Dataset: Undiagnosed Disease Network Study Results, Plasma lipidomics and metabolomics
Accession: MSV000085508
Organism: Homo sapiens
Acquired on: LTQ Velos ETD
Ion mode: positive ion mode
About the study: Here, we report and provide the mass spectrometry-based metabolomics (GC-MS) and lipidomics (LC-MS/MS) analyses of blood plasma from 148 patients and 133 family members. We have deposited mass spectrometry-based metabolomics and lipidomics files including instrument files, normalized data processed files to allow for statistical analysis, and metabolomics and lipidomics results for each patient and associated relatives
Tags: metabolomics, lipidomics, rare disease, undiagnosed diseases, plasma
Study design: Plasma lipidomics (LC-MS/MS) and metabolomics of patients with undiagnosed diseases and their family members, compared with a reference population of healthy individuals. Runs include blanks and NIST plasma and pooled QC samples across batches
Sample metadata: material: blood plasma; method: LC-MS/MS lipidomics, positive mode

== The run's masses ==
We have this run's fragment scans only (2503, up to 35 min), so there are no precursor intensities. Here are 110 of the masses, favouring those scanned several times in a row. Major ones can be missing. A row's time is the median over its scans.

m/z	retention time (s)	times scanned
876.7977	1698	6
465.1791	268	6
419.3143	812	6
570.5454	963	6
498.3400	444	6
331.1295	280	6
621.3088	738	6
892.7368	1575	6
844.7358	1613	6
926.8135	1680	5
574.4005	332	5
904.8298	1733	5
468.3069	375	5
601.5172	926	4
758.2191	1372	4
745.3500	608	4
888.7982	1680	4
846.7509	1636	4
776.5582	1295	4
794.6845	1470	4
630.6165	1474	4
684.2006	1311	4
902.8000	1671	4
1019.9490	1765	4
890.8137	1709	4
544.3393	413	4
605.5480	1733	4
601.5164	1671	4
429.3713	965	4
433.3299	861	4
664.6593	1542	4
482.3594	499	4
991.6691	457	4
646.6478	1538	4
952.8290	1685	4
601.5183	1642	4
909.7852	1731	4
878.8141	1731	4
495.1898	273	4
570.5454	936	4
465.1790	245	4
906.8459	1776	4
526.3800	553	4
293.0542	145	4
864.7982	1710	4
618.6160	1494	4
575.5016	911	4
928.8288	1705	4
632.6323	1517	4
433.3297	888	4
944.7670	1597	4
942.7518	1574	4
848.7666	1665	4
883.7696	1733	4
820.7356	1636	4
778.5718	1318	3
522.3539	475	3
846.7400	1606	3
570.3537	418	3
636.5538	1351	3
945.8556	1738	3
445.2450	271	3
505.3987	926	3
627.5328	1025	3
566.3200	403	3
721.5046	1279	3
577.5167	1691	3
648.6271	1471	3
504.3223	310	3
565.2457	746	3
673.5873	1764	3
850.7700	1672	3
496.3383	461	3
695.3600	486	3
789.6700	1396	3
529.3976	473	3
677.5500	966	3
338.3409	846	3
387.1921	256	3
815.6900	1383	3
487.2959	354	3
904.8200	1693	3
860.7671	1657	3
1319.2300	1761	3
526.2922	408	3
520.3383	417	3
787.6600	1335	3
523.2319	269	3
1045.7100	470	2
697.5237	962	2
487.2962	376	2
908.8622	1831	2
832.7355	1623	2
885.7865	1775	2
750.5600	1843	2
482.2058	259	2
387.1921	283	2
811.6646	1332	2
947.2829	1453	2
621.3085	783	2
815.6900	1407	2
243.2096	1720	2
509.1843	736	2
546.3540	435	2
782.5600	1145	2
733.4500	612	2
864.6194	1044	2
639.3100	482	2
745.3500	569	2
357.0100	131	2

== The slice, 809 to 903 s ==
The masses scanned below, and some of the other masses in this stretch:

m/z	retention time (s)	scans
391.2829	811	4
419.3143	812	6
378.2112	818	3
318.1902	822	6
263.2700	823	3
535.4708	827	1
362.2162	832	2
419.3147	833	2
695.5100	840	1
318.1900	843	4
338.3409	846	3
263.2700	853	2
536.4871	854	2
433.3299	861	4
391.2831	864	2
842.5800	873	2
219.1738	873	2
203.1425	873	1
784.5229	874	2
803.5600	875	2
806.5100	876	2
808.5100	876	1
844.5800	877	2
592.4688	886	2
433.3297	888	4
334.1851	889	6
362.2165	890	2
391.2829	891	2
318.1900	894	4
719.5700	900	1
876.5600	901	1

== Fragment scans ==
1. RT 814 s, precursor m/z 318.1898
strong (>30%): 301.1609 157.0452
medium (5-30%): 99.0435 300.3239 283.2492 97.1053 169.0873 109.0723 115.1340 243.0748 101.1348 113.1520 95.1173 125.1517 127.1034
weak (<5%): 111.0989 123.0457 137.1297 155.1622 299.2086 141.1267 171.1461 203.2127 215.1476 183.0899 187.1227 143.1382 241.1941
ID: Ion formula C15H28NO6+; adduct and structure open. This scan alone may not settle the call.

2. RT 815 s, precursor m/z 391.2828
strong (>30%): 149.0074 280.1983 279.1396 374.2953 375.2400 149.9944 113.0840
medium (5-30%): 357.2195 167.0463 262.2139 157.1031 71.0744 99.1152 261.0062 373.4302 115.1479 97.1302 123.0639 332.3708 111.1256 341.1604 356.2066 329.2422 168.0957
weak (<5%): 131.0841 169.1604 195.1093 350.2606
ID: Best ion formula, uncertain: C24H39O4+. Much of the strong signal is not assigned to this ion.

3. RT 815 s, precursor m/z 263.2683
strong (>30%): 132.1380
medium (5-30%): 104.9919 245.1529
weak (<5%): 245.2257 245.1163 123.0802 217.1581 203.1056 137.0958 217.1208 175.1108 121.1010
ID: Best ion formula, uncertain: C14H35N2O2+.
Peaks:
  132.1380 C7H18NO+

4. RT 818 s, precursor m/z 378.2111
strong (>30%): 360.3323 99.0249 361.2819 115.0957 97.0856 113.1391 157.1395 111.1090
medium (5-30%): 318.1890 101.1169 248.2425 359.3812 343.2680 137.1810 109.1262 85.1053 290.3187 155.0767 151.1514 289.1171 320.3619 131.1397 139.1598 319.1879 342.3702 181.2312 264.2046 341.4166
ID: Best ion formula, uncertain: C17H32NO8+. This scan alone may not settle the call.

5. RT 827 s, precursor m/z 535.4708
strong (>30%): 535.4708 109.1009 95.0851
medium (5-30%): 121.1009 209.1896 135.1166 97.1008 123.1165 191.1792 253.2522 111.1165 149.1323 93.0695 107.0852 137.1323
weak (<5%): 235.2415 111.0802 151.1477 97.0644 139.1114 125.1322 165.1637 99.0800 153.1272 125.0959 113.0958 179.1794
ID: Ion formula C34H63O4+; adduct and structure open. Class: Glycerolipids.
Peaks:
  93.0695 C7H9+
  95.0851 C7H11+
  97.0644 C6H9O+
  97.1008 C7H13+
  99.0800 C6H11O+
  107.0852 C8H11+
  109.1009 C8H13+
  111.0802 C7H11O+
  111.1165 C8H15+
  121.1009 C9H13+
  123.1165 C9H15+
  125.1322 C9H17+
  135.1166 C10H15+
  137.1323 C10H17+
  139.1114 C9H15O+
  149.1323 C11H17+
  151.1477 C11H19+
  153.1272 C10H17O+
  165.1637 C12H21+
  191.1792 C14H23+
  209.1896 C14H25O+
  235.2415 C17H31+
  253.2522 C17H33O+
  535.4708 C34H63O4+ (precursor)

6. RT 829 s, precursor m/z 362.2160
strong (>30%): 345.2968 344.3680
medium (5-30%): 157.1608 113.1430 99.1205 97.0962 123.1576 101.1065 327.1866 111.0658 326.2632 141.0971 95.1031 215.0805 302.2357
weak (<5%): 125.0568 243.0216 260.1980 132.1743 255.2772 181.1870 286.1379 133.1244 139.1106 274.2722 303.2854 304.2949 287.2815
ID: Ion formula C17H32NO7+; adduct and structure open. This scan alone may not settle the call. Much of the strong signal is not assigned to this ion.

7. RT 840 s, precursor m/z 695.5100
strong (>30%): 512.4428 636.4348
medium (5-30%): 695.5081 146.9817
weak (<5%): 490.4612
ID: Ion C37H73N2NaO6P+, likely [M+Na]+ of C37H73N2O6P; structure open. Class: Sphingolipids.
Peaks:
  146.9817 C2H5NaO4P+
  512.4428 C32H59NNaO2+
  636.4348 C34H64NNaO6P+
  695.5081 C37H73N2NaO6P+ (precursor)

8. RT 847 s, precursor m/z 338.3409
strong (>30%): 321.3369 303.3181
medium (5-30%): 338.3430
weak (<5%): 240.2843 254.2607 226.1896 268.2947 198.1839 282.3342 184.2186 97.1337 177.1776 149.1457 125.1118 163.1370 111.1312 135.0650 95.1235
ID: Best ion formula, uncertain: C22H44NO+.

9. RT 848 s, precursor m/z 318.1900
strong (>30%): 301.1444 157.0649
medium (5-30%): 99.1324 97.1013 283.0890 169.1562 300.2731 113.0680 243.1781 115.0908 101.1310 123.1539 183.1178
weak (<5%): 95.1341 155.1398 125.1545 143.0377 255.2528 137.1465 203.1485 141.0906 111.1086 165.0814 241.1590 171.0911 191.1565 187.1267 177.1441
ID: Ion formula C15H28NO6+; adduct and structure open. This scan alone may not settle the call. Much of the strong signal is not assigned to this ion.

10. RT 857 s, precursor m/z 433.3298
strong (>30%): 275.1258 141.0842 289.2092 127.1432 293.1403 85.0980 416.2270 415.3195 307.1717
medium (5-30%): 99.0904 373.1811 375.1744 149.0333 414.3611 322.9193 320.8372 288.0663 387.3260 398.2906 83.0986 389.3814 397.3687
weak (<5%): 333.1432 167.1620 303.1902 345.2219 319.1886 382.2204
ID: Ion C27H45O4+, likely [M+H]+ of C27H44O4; structure open. Much of the strong signal is not assigned to this ion.

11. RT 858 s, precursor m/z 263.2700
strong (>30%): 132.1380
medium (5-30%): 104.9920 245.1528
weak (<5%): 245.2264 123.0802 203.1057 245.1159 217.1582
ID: Best ion formula, uncertain: C14H35N2O2+.
Peaks:
  132.1380 C7H18NO+

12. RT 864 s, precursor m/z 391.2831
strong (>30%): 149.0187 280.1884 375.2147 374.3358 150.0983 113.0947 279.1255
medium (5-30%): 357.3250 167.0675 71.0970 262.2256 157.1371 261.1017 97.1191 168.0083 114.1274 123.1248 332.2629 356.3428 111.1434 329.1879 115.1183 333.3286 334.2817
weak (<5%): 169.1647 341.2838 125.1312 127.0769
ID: Best ion formula, uncertain: C24H39O4+. Much of the strong signal is not assigned to this ion.

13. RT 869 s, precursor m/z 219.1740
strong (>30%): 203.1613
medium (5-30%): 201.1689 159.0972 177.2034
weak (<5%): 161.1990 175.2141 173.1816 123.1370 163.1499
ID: Best ion formula, uncertain: C15H23O+. This scan alone may not settle the call. Much of the strong signal is not assigned to this ion.

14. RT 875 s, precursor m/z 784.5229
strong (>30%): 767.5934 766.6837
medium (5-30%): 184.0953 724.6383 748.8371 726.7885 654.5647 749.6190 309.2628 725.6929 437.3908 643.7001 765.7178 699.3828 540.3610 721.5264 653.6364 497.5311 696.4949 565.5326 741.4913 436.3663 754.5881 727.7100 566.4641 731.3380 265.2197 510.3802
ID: Best ion formula, uncertain: C46H75NO7P+. This scan alone may not settle the call. Much of the strong signal is not assigned to this ion.

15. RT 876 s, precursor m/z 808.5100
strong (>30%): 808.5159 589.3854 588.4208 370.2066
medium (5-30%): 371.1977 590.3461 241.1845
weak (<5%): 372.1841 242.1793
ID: Best ion formula, uncertain: C48H69N3NaO6+. What was isolated is the M+2 isotope of that ion.

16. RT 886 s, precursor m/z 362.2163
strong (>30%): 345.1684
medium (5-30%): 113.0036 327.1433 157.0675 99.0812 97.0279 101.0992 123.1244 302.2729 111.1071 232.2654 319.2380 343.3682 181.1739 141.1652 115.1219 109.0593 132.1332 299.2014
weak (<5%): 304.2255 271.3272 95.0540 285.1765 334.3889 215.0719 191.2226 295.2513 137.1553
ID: Ion formula C17H32NO7+; adduct and structure open. This scan alone may not settle the call.

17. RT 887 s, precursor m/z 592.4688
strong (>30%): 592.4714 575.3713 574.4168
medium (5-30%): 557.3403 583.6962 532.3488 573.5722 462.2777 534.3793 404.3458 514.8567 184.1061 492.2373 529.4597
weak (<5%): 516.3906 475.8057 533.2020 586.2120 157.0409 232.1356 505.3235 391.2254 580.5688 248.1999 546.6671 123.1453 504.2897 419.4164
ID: Ion formula C32H67NO6P+; adduct and structure open. This scan alone may not settle the call.

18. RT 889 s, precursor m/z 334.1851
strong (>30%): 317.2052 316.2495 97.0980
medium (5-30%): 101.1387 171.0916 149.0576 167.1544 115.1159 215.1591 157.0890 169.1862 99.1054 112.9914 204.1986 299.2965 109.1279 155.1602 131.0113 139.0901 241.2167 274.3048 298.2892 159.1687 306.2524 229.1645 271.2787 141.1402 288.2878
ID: By mass alone: 167.1544 C10H19N2+.

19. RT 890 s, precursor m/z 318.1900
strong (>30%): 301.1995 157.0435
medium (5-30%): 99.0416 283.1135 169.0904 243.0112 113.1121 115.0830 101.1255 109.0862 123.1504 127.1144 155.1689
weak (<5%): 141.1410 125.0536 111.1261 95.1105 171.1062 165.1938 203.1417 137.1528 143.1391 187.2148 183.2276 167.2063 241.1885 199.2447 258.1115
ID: Ion formula C15H28NO6+; adduct and structure open. This scan alone may not settle the call. Much of the strong signal is not assigned to this ion.

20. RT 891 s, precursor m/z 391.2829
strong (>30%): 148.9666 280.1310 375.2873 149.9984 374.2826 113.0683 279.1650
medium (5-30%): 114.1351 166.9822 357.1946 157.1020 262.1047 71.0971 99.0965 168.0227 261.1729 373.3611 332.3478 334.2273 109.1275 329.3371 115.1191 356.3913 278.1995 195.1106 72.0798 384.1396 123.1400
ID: Best ion formula, uncertain: C24H39O4+. Much of the strong signal is not assigned to this ion.

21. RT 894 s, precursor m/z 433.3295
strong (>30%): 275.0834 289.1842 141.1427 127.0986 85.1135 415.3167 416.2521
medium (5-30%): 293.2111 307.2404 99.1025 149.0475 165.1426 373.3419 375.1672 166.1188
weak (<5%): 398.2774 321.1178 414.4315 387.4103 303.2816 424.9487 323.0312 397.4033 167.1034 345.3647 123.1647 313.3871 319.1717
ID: Best ion formula, uncertain: C27H45O4+. This scan alone may not settle the call. Much of the strong signal is not assigned to this ion.

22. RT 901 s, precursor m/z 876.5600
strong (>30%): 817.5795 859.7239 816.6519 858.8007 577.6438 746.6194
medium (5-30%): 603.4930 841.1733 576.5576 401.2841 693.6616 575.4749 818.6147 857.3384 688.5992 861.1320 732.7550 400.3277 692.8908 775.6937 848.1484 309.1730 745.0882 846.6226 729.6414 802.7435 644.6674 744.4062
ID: Best ion formula, uncertain: C45H83NO13P+. This scan alone may not settle the call. Much of the strong signal is not assigned to this ion.

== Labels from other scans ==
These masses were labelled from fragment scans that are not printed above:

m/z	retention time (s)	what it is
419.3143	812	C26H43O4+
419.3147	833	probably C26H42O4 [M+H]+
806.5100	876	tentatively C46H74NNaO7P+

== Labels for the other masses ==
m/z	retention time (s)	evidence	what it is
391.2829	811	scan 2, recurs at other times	tentatively C24H39O4+ (the spectrum may be mixed) (perhaps background, or a peak's tail)
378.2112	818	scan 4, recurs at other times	tentatively C17H32NO8+ (perhaps background, or a peak's tail)
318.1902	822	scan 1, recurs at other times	probably C15H28NO6+ (perhaps background, or a peak's tail)
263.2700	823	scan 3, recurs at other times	tentatively C14H35N2O2+ (perhaps background, or a peak's tail)
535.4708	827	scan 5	C34H63O4+
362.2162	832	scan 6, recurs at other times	probably C17H32NO7+ (the spectrum may be mixed) (perhaps background, or a peak's tail)
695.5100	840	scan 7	probably C37H73N2O6P [M+Na]+
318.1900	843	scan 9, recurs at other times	probably C15H28NO6+ (the spectrum may be mixed) (perhaps background, or a peak's tail)
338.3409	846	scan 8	tentatively C22H44NO+
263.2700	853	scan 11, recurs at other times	tentatively C14H35N2O2+ (perhaps background, or a peak's tail)
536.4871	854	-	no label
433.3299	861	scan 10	probably C27H44O4 [M+H]+ (the spectrum may be mixed)
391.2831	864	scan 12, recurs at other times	tentatively C24H39O4+ (the spectrum may be mixed) (perhaps background, or a peak's tail)
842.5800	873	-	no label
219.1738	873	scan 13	tentatively C15H23O+ (the spectrum may be mixed)
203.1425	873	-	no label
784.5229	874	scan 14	tentatively C46H75NO7P+ (the spectrum may be mixed)
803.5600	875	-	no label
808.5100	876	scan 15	perhaps an isotope peak of C48H69N3NaO6+
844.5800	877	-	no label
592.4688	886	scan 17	probably C32H67NO6P+
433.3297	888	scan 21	tentatively C27H45O4+ (the spectrum may be mixed)
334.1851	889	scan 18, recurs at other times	no label (perhaps background, or a peak's tail)
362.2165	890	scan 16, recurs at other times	probably C17H32NO7+ (perhaps background, or a peak's tail)
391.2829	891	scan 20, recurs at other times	tentatively C24H39O4+ (the spectrum may be mixed) (perhaps background, or a peak's tail)
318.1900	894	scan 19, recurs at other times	probably C15H28NO6+ (the spectrum may be mixed) (perhaps background, or a peak's tail)
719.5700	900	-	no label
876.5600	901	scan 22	tentatively C45H83NO13P+ (the spectrum may be mixed)